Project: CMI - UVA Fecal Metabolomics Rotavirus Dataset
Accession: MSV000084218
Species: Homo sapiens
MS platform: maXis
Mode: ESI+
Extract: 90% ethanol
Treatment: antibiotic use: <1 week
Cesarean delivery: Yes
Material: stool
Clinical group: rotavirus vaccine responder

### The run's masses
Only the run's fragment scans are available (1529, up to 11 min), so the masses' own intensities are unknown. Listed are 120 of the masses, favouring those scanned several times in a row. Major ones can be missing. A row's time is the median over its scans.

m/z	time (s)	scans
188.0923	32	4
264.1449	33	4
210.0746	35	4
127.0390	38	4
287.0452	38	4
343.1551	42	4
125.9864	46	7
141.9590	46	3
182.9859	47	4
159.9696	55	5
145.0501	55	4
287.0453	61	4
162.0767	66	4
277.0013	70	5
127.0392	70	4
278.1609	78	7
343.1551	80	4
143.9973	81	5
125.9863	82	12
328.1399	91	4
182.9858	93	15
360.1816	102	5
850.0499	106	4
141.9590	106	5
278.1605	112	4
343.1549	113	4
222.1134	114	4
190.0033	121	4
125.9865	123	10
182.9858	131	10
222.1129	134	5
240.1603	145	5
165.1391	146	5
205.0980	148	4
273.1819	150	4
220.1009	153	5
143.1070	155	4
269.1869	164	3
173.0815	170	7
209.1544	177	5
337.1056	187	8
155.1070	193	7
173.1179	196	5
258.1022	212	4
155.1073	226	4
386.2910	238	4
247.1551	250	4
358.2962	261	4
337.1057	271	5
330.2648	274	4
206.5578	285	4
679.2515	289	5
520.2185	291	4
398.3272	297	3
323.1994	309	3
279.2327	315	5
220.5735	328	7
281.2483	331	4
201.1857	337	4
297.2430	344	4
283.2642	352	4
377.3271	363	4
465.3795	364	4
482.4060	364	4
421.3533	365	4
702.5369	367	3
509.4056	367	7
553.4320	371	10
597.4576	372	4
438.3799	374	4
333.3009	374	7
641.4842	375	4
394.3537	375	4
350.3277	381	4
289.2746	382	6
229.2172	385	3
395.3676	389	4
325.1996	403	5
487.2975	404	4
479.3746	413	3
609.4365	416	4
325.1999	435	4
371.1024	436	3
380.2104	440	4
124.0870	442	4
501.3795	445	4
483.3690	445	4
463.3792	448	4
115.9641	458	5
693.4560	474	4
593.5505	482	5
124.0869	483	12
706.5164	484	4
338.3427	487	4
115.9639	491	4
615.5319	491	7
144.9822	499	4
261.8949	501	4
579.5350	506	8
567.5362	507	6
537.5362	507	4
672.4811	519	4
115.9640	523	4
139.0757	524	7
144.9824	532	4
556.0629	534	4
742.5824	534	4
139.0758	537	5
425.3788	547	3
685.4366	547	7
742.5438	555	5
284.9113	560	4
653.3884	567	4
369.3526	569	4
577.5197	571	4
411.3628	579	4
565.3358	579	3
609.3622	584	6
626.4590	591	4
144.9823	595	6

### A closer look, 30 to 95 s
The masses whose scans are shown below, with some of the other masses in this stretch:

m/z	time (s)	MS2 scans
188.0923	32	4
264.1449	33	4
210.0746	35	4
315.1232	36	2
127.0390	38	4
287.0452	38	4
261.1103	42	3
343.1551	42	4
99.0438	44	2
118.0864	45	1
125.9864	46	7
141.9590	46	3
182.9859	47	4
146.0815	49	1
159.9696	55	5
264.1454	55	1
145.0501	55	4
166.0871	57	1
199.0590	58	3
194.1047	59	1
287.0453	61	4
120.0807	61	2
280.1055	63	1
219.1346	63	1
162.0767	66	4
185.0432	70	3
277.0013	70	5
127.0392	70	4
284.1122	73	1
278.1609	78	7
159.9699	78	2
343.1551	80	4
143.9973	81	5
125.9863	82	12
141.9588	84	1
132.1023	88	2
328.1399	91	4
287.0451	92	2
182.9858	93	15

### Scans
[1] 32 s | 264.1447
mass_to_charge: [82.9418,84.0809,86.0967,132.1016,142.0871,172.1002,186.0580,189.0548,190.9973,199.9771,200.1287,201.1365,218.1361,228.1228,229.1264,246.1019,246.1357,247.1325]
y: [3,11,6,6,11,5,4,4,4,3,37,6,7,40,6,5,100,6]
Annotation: Ion formula C11H22NO6+; adduct and structure open. This scan alone may not settle the call.

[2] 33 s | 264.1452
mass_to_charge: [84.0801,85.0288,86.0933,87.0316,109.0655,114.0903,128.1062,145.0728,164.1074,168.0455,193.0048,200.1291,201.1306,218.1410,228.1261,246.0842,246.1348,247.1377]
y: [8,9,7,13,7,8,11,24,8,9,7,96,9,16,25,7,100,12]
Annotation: Ion C11H22NO6+, likely [M+H]+ of C11H21NO6; structure open. This scan alone may not settle the call. Confidence 0.74.
Annotated peaks: 246.1348 = C11H20NO5+ (H2O lost); 200.1291 = C10H18NO3+ (CH2O2 + H2O lost); 164.1074 = C10H14NO+; 128.1062 = C7H14NO+; 109.0655 = C7H9O+; 85.0288 = C4H5O2+; 84.0801 = C5H10N+

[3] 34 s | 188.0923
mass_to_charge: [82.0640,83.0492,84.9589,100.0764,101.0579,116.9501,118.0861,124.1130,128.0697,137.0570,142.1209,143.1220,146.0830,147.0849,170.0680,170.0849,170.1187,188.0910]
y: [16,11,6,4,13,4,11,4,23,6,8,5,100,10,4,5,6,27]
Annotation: Ion formula C8H14NO4+; adduct and structure open. This scan alone may not settle the call. Much of the strong signal is not assigned to this ion.

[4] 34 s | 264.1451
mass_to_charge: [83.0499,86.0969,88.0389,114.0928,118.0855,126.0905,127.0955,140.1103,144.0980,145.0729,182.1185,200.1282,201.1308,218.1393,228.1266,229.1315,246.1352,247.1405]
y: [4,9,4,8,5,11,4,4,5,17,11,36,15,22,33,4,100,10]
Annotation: Ion C11H22NO6+, likely [M+H]+ of C11H21NO6; structure open.

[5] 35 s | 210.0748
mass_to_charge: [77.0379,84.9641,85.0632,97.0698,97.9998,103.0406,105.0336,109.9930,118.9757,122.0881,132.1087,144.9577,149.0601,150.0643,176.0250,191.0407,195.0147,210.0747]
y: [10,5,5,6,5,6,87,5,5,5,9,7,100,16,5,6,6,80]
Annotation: Best ion formula, uncertain: C8H13NNaO4+. This ion alone may not settle the call.

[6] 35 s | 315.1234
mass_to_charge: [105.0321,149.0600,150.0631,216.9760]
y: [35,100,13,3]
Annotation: Likely Diethylene glycol dibenzoate, O=C(OCCOCCOC(=O)c1ccccc1)c1ccccc1 (C18H18O5, [M+H]+). This scan alone may not settle the call. Confidence 0.87.
Structure candidates for C18H18O5 [M+H]+, most likely first: Diethylene glycol dibenzoate, O=C(OCCOCCOC(=O)c1ccccc1)c1ccccc1, p=0.87; none of these, p=0.13
Annotated peaks: 149.0600 = C9H9O2+ (*CCOC(=O)c1ccccc1)

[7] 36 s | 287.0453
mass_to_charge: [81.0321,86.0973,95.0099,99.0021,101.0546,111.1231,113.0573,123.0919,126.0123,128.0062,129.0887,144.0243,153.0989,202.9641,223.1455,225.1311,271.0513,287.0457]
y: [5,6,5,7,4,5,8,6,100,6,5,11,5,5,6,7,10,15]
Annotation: Best ion formula, uncertain: C9H11N4O5S+. Confidence 0.58.
Annotated peaks: 287.0457 = C9H11N4O5S+ precursor; 126.0123 = C4H4N3S+; 123.0919 = C7H11N2+; 99.0021 = C3H3N2S+

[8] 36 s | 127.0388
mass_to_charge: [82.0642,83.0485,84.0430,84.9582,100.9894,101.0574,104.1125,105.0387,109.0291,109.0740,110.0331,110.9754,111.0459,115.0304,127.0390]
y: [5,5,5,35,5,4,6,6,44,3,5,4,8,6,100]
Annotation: Ion formula C6H7O3+; adduct and structure open. This scan alone may not settle the call.

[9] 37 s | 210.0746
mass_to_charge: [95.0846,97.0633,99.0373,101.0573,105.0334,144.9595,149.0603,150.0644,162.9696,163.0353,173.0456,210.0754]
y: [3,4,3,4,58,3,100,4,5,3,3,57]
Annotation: Ion formula C8H13NNaO4+; adduct and structure open. This ion alone may not settle the call.

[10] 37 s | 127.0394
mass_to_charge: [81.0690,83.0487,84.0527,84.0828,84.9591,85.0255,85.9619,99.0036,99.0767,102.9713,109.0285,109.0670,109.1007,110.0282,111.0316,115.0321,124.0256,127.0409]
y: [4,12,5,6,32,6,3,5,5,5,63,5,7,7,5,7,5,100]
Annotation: Precursor loses H2O to 109.0285, CO2 to 83.0487. Low-mass fragments fit 109.0285 C6H5O2+. No confident formula. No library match.

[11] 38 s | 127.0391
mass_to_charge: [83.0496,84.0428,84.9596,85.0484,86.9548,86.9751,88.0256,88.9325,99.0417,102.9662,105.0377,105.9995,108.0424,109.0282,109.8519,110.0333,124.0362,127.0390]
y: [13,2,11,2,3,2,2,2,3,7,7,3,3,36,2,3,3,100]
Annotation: Ion formula C6H7O3+; adduct and structure open. This scan alone may not settle the call. Confidence 0.93.
Annotated peaks: 127.0390 = C6H7O3+ precursor; 109.0282 = C6H5O2+ (H2O lost); 83.0496 = C5H7O+ (CO2 lost)

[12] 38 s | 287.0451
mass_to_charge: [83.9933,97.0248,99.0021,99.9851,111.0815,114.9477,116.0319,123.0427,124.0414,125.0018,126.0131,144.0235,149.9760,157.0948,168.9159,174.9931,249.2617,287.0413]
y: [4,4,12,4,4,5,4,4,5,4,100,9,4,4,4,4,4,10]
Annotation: Ion C9H11N4O5S+, likely [M+H]+ of C9H10N4O5S; structure open. Confidence 0.77.
Structure candidates for C9H10N4O5S [M+H]+, most likely first: CON=C(C(=O)NC(=CO)C(=O)O)c1csc(N)n1, p=0.06; Nc1nc(C(=NOCC(=O)O)C(=O)NCC=O)cs1, p=0.05; none of these, p=0.89
Annotated peaks: 144.0235 = C4H6N3OS+; 126.0131 = C4H4N3S+; 99.9851 = C3H2NOS+; 99.0021 = C3H3N2S+

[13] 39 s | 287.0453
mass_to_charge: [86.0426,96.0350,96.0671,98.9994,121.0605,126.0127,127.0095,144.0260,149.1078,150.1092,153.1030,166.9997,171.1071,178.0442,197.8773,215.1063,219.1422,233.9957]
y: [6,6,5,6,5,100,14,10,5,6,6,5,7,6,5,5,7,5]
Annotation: Ion C9H11N4O5S+, likely [M+H]+ of C9H10N4O5S; structure open. This scan alone may not settle the call. Confidence 0.72.
Annotated peaks: 178.0442 = C8H8N3S+; 127.0095 = C5H5NOS+•; 126.0127 = C4H4N3S+

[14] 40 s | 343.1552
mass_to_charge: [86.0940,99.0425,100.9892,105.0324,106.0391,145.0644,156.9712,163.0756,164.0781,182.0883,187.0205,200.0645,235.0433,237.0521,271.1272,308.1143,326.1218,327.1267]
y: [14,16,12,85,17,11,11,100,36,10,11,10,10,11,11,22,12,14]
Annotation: [M+H]+ of C20H22O5; probably Di(propylene glycol) dibenzoate, CC(COCC(C)OC(=O)c1ccccc1)OC(=O)c1ccccc1 or a near isomer.

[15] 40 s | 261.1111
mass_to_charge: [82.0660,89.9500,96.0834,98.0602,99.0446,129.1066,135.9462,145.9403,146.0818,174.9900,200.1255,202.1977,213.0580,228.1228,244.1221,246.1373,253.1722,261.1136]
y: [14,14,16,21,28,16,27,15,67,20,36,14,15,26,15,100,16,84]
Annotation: Low-mass fragments fit 99.0446 C5H7O2+, 98.0602 C5H8NO+. No confident formula. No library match.

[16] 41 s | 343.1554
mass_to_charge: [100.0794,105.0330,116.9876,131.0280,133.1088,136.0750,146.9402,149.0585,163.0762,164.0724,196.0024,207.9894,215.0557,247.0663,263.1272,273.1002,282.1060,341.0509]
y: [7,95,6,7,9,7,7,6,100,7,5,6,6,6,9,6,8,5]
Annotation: [M+H]+ of C20H22O5; probably Di(propylene glycol) dibenzoate, CC(COCC(C)OC(=O)c1ccccc1)OC(=O)c1ccccc1 or a near isomer. Confidence 0.75.
Structure candidates for C20H22O5 [M+H]+, most likely first: Di(propylene glycol) dibenzoate, CC(COCC(C)OC(=O)c1ccccc1)OC(=O)c1ccccc1, p=0.41; 2-(2-benzoyloxypropoxy)propyl benzoate, CC(COC(=O)c1ccccc1)OCC(C)OC(=O)c1ccccc1, p=0.23; 3-(3-benzoyloxypropoxy)propyl benzoate, O=C(OCCCOCCCOC(=O)c1ccccc1)c1ccccc1, p=0.09; 3-(2-benzoyloxypropoxy)propyl benzoate, CC(COCCCOC(=O)c1ccccc1)OC(=O)c1ccccc1, p=0.03; none of these, p=0.24
Annotated peaks: 263.1272 = C15H19O4+ (C5H4O lost); 163.0762 = C10H11O2+; 105.0330 = C7H5O+

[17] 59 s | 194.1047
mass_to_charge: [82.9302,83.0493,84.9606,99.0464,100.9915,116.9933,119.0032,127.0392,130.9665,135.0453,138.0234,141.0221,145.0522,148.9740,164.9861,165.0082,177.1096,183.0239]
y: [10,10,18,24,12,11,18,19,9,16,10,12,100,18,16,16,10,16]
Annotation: No confident formula. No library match.

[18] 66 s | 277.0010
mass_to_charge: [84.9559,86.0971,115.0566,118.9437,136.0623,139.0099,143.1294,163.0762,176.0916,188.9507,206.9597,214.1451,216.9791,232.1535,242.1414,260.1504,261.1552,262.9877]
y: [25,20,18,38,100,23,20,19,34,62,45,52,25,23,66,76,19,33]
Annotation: Precursor loses C2H4O2 to 216.9791. No confident formula. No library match.

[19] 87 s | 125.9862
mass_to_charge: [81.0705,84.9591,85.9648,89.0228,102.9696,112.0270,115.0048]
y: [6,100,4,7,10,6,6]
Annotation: Likely calcium adduct ion: CaC3H4NO2+. Confidence 0.65.

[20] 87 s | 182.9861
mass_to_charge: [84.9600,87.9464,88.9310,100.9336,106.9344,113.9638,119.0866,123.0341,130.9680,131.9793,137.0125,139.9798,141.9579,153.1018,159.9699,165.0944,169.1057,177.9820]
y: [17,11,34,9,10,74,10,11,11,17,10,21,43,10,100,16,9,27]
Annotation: Likely inorganic or metal-containing ion. Confidence 0.65.

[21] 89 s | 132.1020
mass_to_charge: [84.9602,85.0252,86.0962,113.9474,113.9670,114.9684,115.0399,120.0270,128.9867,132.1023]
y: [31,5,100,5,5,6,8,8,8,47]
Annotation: Ion C6H14NO2+, likely [M+H]+ of C6H13NO2; structure open. Confidence 0.88. Class: Carboxylic acids and derivatives. This scan alone may not settle the call.
Structure candidates for C6H13NO2 [M+H]+, most likely first: Leucine, CC(C)CC(N)C(=O)O, p=0.15; Isoleucine, CCC(C)C(N)C(=O)O, p=0.04; N-Methylvaline, CNC(C(=O)O)C(C)C, p=0.03; none of these, p=0.78
Annotated peaks: 132.1023 = C6H14NO2+ precursor; 86.0962 = C5H12N+ (CH2O2 lost)

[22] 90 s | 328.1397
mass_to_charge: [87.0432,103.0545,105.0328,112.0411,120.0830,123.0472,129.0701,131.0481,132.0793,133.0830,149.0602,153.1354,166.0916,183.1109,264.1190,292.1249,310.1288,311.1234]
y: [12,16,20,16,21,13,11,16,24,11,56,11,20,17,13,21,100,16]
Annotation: Ion C15H22NO7+, likely [M+H]+ of C15H21NO7; structure open.

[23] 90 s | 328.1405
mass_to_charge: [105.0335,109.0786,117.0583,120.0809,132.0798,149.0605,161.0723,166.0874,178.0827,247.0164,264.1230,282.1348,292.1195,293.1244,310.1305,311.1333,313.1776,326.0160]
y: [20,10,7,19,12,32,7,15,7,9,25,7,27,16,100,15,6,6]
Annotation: Best ion formula, uncertain: C15H22NO7+.

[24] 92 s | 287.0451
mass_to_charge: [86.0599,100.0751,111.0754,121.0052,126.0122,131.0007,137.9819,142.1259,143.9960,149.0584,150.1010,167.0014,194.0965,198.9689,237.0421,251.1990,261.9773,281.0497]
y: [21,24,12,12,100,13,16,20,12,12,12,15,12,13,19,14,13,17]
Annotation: Low-mass fragments fit 86.0599 C4H8NO+. Ranked ion formulas (unconfirmed): C9H11N4O5S+ 0.29. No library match.

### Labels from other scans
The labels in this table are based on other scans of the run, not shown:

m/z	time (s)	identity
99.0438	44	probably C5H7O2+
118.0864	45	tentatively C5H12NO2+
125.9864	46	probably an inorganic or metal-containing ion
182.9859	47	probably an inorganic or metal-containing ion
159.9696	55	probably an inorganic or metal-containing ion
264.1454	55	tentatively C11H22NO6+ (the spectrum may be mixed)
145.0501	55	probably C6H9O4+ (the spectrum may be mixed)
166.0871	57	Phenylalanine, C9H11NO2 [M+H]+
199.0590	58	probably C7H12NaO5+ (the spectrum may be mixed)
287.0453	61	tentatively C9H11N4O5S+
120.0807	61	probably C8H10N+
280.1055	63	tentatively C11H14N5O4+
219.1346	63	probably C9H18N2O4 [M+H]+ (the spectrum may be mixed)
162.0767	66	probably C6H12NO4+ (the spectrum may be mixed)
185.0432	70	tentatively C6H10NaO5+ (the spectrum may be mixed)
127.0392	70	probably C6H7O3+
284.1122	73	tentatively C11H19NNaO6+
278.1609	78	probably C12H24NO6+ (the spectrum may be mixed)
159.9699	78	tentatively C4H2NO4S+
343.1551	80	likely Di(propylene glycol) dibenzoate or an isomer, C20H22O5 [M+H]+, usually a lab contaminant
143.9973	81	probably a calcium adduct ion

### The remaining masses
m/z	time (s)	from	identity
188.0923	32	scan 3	probably C8H14NO4+ (the spectrum may be mixed)
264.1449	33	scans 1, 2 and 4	probably C11H21NO6 [M+H]+
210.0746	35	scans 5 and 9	tentatively C8H13NNaO4+
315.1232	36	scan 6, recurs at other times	likely Diethylene glycol dibenzoate, C18H18O5 [M+H]+, usually a lab contaminant (perhaps background, or a peak's tail)
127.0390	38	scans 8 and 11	probably C6H7O3+
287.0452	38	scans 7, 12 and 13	probably C9H10N4O5S [M+H]+
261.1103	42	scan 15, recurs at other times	no label (perhaps background, or a peak's tail)
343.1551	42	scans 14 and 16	likely Di(propylene glycol) dibenzoate or an isomer, C20H22O5 [M+H]+, usually a lab contaminant
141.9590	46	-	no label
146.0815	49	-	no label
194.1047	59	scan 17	no label
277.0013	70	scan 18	no label
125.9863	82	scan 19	probably a calcium adduct ion
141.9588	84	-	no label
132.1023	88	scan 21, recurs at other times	probably C6H13NO2 [M+H]+ (perhaps background, or a peak's tail)
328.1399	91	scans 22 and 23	probably C15H21NO7 [M+H]+
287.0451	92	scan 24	no label
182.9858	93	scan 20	probably an inorganic or metal-containing ion